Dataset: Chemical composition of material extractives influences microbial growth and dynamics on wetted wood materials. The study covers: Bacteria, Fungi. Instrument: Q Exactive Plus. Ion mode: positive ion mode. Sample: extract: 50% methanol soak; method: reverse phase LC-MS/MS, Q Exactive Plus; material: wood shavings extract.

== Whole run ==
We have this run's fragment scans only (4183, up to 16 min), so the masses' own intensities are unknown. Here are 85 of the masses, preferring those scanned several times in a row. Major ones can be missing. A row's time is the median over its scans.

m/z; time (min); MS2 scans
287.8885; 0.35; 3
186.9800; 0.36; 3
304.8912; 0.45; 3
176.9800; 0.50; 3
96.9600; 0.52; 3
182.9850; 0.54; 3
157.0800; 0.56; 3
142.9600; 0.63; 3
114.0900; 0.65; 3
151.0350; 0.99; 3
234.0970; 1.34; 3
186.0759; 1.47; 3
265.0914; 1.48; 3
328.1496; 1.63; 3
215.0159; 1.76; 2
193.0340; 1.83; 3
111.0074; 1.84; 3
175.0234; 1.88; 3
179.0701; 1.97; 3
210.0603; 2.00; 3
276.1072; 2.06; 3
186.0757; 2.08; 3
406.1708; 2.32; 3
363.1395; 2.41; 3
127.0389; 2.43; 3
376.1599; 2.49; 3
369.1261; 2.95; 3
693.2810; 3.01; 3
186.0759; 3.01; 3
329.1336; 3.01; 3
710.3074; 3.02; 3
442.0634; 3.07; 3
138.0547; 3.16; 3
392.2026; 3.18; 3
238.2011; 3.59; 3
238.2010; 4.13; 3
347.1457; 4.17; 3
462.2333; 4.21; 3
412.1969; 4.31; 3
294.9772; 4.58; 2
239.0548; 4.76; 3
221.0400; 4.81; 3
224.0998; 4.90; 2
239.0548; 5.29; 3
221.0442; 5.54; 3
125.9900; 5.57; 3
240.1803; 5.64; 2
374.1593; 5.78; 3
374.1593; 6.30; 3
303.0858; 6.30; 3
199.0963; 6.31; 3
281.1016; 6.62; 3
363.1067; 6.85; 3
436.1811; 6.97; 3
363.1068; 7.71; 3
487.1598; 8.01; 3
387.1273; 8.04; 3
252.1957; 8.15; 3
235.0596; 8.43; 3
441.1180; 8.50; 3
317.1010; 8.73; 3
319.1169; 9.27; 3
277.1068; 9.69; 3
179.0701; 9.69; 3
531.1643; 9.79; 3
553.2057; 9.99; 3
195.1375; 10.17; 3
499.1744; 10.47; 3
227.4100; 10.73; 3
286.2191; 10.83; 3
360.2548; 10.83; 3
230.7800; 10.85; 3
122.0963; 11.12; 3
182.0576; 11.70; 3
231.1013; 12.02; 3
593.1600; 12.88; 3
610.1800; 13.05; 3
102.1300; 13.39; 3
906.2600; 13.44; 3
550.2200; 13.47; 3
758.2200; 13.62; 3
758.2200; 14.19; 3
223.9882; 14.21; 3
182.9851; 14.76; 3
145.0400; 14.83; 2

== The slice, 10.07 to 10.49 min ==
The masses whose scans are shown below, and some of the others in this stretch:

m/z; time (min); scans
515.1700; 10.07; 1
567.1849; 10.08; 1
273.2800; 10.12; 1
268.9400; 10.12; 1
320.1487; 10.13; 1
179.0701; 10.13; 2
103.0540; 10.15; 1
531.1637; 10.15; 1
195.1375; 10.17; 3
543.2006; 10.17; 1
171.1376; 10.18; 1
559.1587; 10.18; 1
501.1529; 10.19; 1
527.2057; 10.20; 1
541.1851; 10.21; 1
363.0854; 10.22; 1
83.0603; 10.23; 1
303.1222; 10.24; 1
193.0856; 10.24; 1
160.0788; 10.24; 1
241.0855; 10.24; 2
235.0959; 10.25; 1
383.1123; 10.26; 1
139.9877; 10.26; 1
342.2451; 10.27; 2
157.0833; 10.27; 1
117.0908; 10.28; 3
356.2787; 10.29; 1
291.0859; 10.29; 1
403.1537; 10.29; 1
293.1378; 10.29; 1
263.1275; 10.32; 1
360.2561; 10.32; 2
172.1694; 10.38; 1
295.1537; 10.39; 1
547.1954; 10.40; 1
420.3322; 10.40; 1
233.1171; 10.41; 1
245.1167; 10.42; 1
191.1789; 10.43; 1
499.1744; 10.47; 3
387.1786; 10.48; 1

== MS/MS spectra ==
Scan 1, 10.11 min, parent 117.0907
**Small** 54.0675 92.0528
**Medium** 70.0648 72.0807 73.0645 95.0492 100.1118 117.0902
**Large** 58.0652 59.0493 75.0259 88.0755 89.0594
The ion at 59.0493 would be the monomer if this is a proton-bound dimer. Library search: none. No confident formula. Mass differences fit C2H4 to 89.0594. By mass alone: 89.0594 C4H9O2+, 88.0755 C4H10NO+, 72.0807 C4H10N+, 70.0648 C4H8N+, 59.0493 C3H7O+, 58.0652 C3H8N+.

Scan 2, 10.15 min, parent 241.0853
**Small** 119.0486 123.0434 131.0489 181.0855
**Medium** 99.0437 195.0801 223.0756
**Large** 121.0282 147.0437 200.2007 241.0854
[M+H]+ of C15H12O3; a weak lead is 4'-Hydroxyflavanone, O=C1CC(c2ccc(O)cc2)Oc2ccccc21 or something close to it. Likely class: Linear 1,3-diarylpropanoids.
Ranked candidates for C15H12O3 [M+H]+: 4'-Hydroxyflavanone, O=C1CC(c2ccc(O)cc2)Oc2ccccc21: 0.21; 2',4-Dihydroxychalcone, O=C(C=Cc1ccc(O)cc1)c1ccccc1O: 0.07; 2-(3-hydroxyphenyl)-2,3-dihydro-4H-chromen-4-one, O=C1CC(c2cccc(O)c2)Oc2ccccc21: 0.06; 2,2'-Dihydroxychalcone, O=C(C=Cc1ccccc1O)c1ccccc1O: 0.04; 3,2'-Dihydroxychalcone, O=C(C=Cc1cccc(O)c1)c1ccccc1O: 0.03; other: 0.59
Fragment ions: 99.0437 = C5H7O2+; 119.0486 = C8H7O+; 121.0282 = C7H5O2+; 123.0434 = C7H7O2+; 131.0489 = C9H7O+; 147.0437 = C9H7O2+ loss of C6H6O; 195.0801 = C14H11O+ loss of CH2O2; 223.0756 = C15H11O2+ loss of H2O; 241.0854 = C15H13O3+ precursor

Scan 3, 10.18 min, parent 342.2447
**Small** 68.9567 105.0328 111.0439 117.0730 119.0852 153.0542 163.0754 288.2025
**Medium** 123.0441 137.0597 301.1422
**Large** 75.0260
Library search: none. Tentative formulas, best first: C19H36NO2S+, score 0.42.

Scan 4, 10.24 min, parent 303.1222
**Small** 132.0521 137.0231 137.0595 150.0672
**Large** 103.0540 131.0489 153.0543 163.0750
Likely formula C17H18O5 ([M+H]+, ion C17H19O5+).
Ranked candidates for C17H18O5 [M+H]+: COc1cc(C=CCc2ccc(O)c(O)c2OC)ccc1O: 0.14; COc1cc(C=CCc2ccc(OC)c(O)c2O)ccc1O: 0.07; COc1cc(C2CCc3cc(O)c(OC)cc3O2)ccc1O: 0.03; other: 0.76
Fragment ions: 103.0540 = C8H7+; 131.0489 = C9H7O+; 137.0231 = C7H5O3+; 137.0595 = C8H9O2+; 153.0543 = C8H9O3+; 163.0750 = C10H11O2+

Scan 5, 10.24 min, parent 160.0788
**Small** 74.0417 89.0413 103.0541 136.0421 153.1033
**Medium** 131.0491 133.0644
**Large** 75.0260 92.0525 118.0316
Best ion formula, uncertain: C7H14NOS+.
Fragment ions: 75.0260 = C3H7S+ loss of C4H7NO; 89.0413 = C4H9S+ loss of C3H5NO; 92.0525 = C3H10NS+ loss of C4H4O; 118.0316 = C4H8NOS+ loss of C3H6

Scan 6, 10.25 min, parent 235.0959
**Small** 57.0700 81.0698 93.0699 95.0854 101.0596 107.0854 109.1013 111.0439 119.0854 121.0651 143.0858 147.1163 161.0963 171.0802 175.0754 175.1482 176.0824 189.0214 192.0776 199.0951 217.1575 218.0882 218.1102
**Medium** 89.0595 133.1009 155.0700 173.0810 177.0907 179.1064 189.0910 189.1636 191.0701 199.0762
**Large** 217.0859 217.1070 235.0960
Likely formula C13H14O4 ([M+H]+, ion C13H15O4+).
Fragment ions: 57.0700 = C4H9+; 81.0698 = C6H9+; 89.0595 = C4H9O2+; 93.0699 = C7H9+; 95.0854 = C7H11+; 101.0596 = C5H9O2+; 107.0854 = C8H11+; 111.0439 = C6H7O2+; 119.0854 = C9H11+; 121.0651 = C8H9O+; 133.1009 = C10H13+; 143.0858 = C11H11+ loss of C2H4O4; 147.1163 = C11H15+ loss of C2O4; 155.0700 = C8H11O3+ loss of C5H4O; 161.0963 = C11H13O+ loss of C2H2O3; 171.0802 = C12H11O+ loss of CH2O2 + H2O; 175.0754 = C11H11O2+ loss of C2H4O2; 177.0907 = C11H13O2+ loss of C2H2O2; 179.1064 = C11H15O2+ loss of C2O2; 189.0910 = C12H13O2+ loss of CH2O2; 191.0701 = C11H11O3+ loss of C2H4O; 199.0762 = C13H11O2+ loss of 2 H2O; 217.0859 = C13H13O3+ loss of H2O; 235.0960 = C13H15O4+ precursor

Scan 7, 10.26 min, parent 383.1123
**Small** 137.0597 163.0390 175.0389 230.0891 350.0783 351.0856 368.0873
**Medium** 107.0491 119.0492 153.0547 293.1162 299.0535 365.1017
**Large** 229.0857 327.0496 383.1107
Likely formula C21H18O7 ([M+H]+, ion C21H19O7+).
Fragment ions: 107.0491 = C7H7O+; 119.0492 = C8H7O+; 137.0597 = C8H9O2+; 153.0547 = C8H9O3+; 163.0390 = C9H7O3+; 175.0389 = C10H7O3+; 229.0857 = C14H13O3+; 293.1162 = C19H17O3+ loss of C2H2O4; 299.0535 = C16H11O6+ loss of C5H8O; 327.0496 = C17H11O7+ loss of C4H8; 351.0856 = C20H15O6+ loss of CH4O; 365.1017 = C21H17O6+ loss of H2O; 383.1107 = C21H19O7+ precursor

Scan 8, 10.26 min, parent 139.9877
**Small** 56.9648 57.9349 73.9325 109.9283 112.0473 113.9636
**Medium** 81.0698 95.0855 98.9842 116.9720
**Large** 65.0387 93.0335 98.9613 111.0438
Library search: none. No confident formula.

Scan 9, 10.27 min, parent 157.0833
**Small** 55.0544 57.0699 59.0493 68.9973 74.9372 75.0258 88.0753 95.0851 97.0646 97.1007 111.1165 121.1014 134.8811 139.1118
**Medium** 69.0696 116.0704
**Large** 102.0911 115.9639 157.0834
Best ion formula, uncertain: C6H14NaO3+.

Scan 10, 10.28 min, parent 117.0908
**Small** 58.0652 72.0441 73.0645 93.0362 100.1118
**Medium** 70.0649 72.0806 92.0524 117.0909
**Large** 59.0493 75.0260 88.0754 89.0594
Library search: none. No confident formula. Mass differences fit C2H4 to 89.0594. By mass alone: 89.0594 C4H9O2+, 88.0754 C4H10NO+, 72.0806 C4H10N+, 72.0441 C3H6NO+, 70.0649 C4H8N+, 59.0493 C3H7O+, 58.0652 C3H8N+.

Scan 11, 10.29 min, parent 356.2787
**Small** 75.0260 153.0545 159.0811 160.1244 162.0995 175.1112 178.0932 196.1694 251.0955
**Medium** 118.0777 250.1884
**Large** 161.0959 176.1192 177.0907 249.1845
Best ion formula, uncertain: C20H38NO4+.
Fragment ions: 153.0545 = C8H9O3+; 159.0811 = C11H11O+; 161.0959 = C11H13O+; 175.1112 = C12H15O+; 177.0907 = C11H13O2+; 196.1694 = C12H22NO+

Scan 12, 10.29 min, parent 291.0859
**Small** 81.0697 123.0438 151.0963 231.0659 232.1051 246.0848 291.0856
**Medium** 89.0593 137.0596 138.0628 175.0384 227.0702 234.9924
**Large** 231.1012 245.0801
Likely formula C15H14O6 ([M+H]+, ion C15H15O6+).
Fragment ions: 81.0697 = C6H9+; 89.0593 = C4H9O2+; 123.0438 = C7H7O2+; 137.0596 = C8H9O2+; 175.0384 = C10H7O3+; 227.0702 = C14H11O3+ loss of CH2O2 + H2O; 231.0659 = C13H11O4+ loss of C2H4O2; 245.0801 = C14H13O4+ loss of CH2O2; 291.0856 = C15H15O6+ precursor

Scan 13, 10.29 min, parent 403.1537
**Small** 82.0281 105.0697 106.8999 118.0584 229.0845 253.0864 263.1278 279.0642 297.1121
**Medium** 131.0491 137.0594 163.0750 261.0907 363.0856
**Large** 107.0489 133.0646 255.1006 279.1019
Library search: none. Tentative formulas, best first: C25H23O5+, score 0.42. By mass alone: 105.0697 C8H9+.

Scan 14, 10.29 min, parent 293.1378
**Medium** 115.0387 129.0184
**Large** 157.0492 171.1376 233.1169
Best ion formula, uncertain: C16H21O5+.
Fragment ions: 115.0387 = C5H7O3+; 129.0184 = C5H5O4+; 157.0492 = C7H9O4+; 233.1169 = C14H17O3+ loss of C2H4O2

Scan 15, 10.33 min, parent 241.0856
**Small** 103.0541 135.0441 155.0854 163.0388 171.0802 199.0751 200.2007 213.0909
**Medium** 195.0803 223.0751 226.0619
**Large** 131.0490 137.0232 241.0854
Ion formula C15H13O3+; adduct and structure open. Likely class: Flavonoids.
Fragment ions: 103.0541 = C8H7+; 131.0490 = C9H7O+; 135.0441 = C8H7O2+; 137.0232 = C7H5O3+; 155.0854 = C12H11+ loss of C3H2O3; 163.0388 = C9H7O3+ loss of C6H6; 171.0802 = C12H11O+ loss of C3H2O2; 195.0803 = C14H11O+ loss of CH2O2; 199.0751 = C13H11O2+ loss of C2H2O; 213.0909 = C14H13O2+ loss of CO; 223.0751 = C15H11O2+ loss of H2O; 241.0854 = C15H13O3+ precursor

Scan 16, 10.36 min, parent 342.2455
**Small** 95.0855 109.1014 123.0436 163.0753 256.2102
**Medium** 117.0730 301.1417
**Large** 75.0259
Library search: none. Tentative formulas, best first: C19H36NO2S+, score 0.74. If right, neutral C19H35NO2S, [M+H]+. Under C19H36NO2S+: fragment formulas: 256.2102 C15H30NS+, 163.0753 C10H11O2+, 123.0436 C7H7O2+, 117.0730 C6H13S+, 109.1014 C8H13+, 95.0855 C7H11+, 75.0259 C3H7S+.

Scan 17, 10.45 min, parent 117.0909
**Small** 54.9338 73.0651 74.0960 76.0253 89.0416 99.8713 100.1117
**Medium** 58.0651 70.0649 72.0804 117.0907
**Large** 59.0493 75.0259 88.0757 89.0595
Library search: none. No confident formula. Mass differences fit C2H4 to 89.0595. By mass alone: 89.0595 C4H9O2+, 88.0757 C4H10NO+, 72.0804 C4H10N+, 70.0649 C4H8N+, 59.0493 C3H7O+, 58.0651 C3H8N+.

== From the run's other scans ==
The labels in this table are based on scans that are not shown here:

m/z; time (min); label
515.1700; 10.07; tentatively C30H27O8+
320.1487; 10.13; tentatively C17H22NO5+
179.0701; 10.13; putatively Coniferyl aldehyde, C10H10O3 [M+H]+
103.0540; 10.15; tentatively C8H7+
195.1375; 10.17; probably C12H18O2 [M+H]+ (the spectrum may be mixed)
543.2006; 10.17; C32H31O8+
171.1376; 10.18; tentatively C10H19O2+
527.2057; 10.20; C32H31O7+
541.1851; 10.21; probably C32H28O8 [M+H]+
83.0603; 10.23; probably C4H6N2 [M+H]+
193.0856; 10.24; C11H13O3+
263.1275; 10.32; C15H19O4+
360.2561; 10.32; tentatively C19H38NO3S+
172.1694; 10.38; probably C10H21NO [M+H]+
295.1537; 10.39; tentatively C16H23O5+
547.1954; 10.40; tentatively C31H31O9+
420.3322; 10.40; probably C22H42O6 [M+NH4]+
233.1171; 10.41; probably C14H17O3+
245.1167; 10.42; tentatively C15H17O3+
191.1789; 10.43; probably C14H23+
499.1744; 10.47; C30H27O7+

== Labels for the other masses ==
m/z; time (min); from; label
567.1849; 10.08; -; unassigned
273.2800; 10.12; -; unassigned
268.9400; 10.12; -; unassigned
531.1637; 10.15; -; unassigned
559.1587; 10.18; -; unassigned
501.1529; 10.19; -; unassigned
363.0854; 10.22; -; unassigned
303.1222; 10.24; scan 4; probably C17H18O5 [M+H]+
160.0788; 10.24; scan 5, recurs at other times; tentatively C7H14NOS+ (perhaps background, or a peak's tail)
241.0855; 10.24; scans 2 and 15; tentatively 4'-Hydroxyflavanone or an isomer, C15H12O3 [M+H]+
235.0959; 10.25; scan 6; probably C13H14O4 [M+H]+
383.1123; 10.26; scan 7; probably C21H18O7 [M+H]+
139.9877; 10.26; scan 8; unassigned
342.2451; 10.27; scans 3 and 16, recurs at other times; unassigned (perhaps background, or a peak's tail)
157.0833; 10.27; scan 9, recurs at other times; tentatively C6H14NaO3+ (perhaps background, or a peak's tail)
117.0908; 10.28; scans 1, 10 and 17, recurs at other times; unassigned (perhaps background, or a peak's tail)
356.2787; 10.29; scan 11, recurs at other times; tentatively C20H38NO4+ (perhaps background, or a peak's tail)
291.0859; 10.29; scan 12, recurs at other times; probably C15H14O6 [M+H]+ (perhaps background, or a peak's tail)
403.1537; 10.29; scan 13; unassigned
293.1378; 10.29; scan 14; tentatively C16H21O5+
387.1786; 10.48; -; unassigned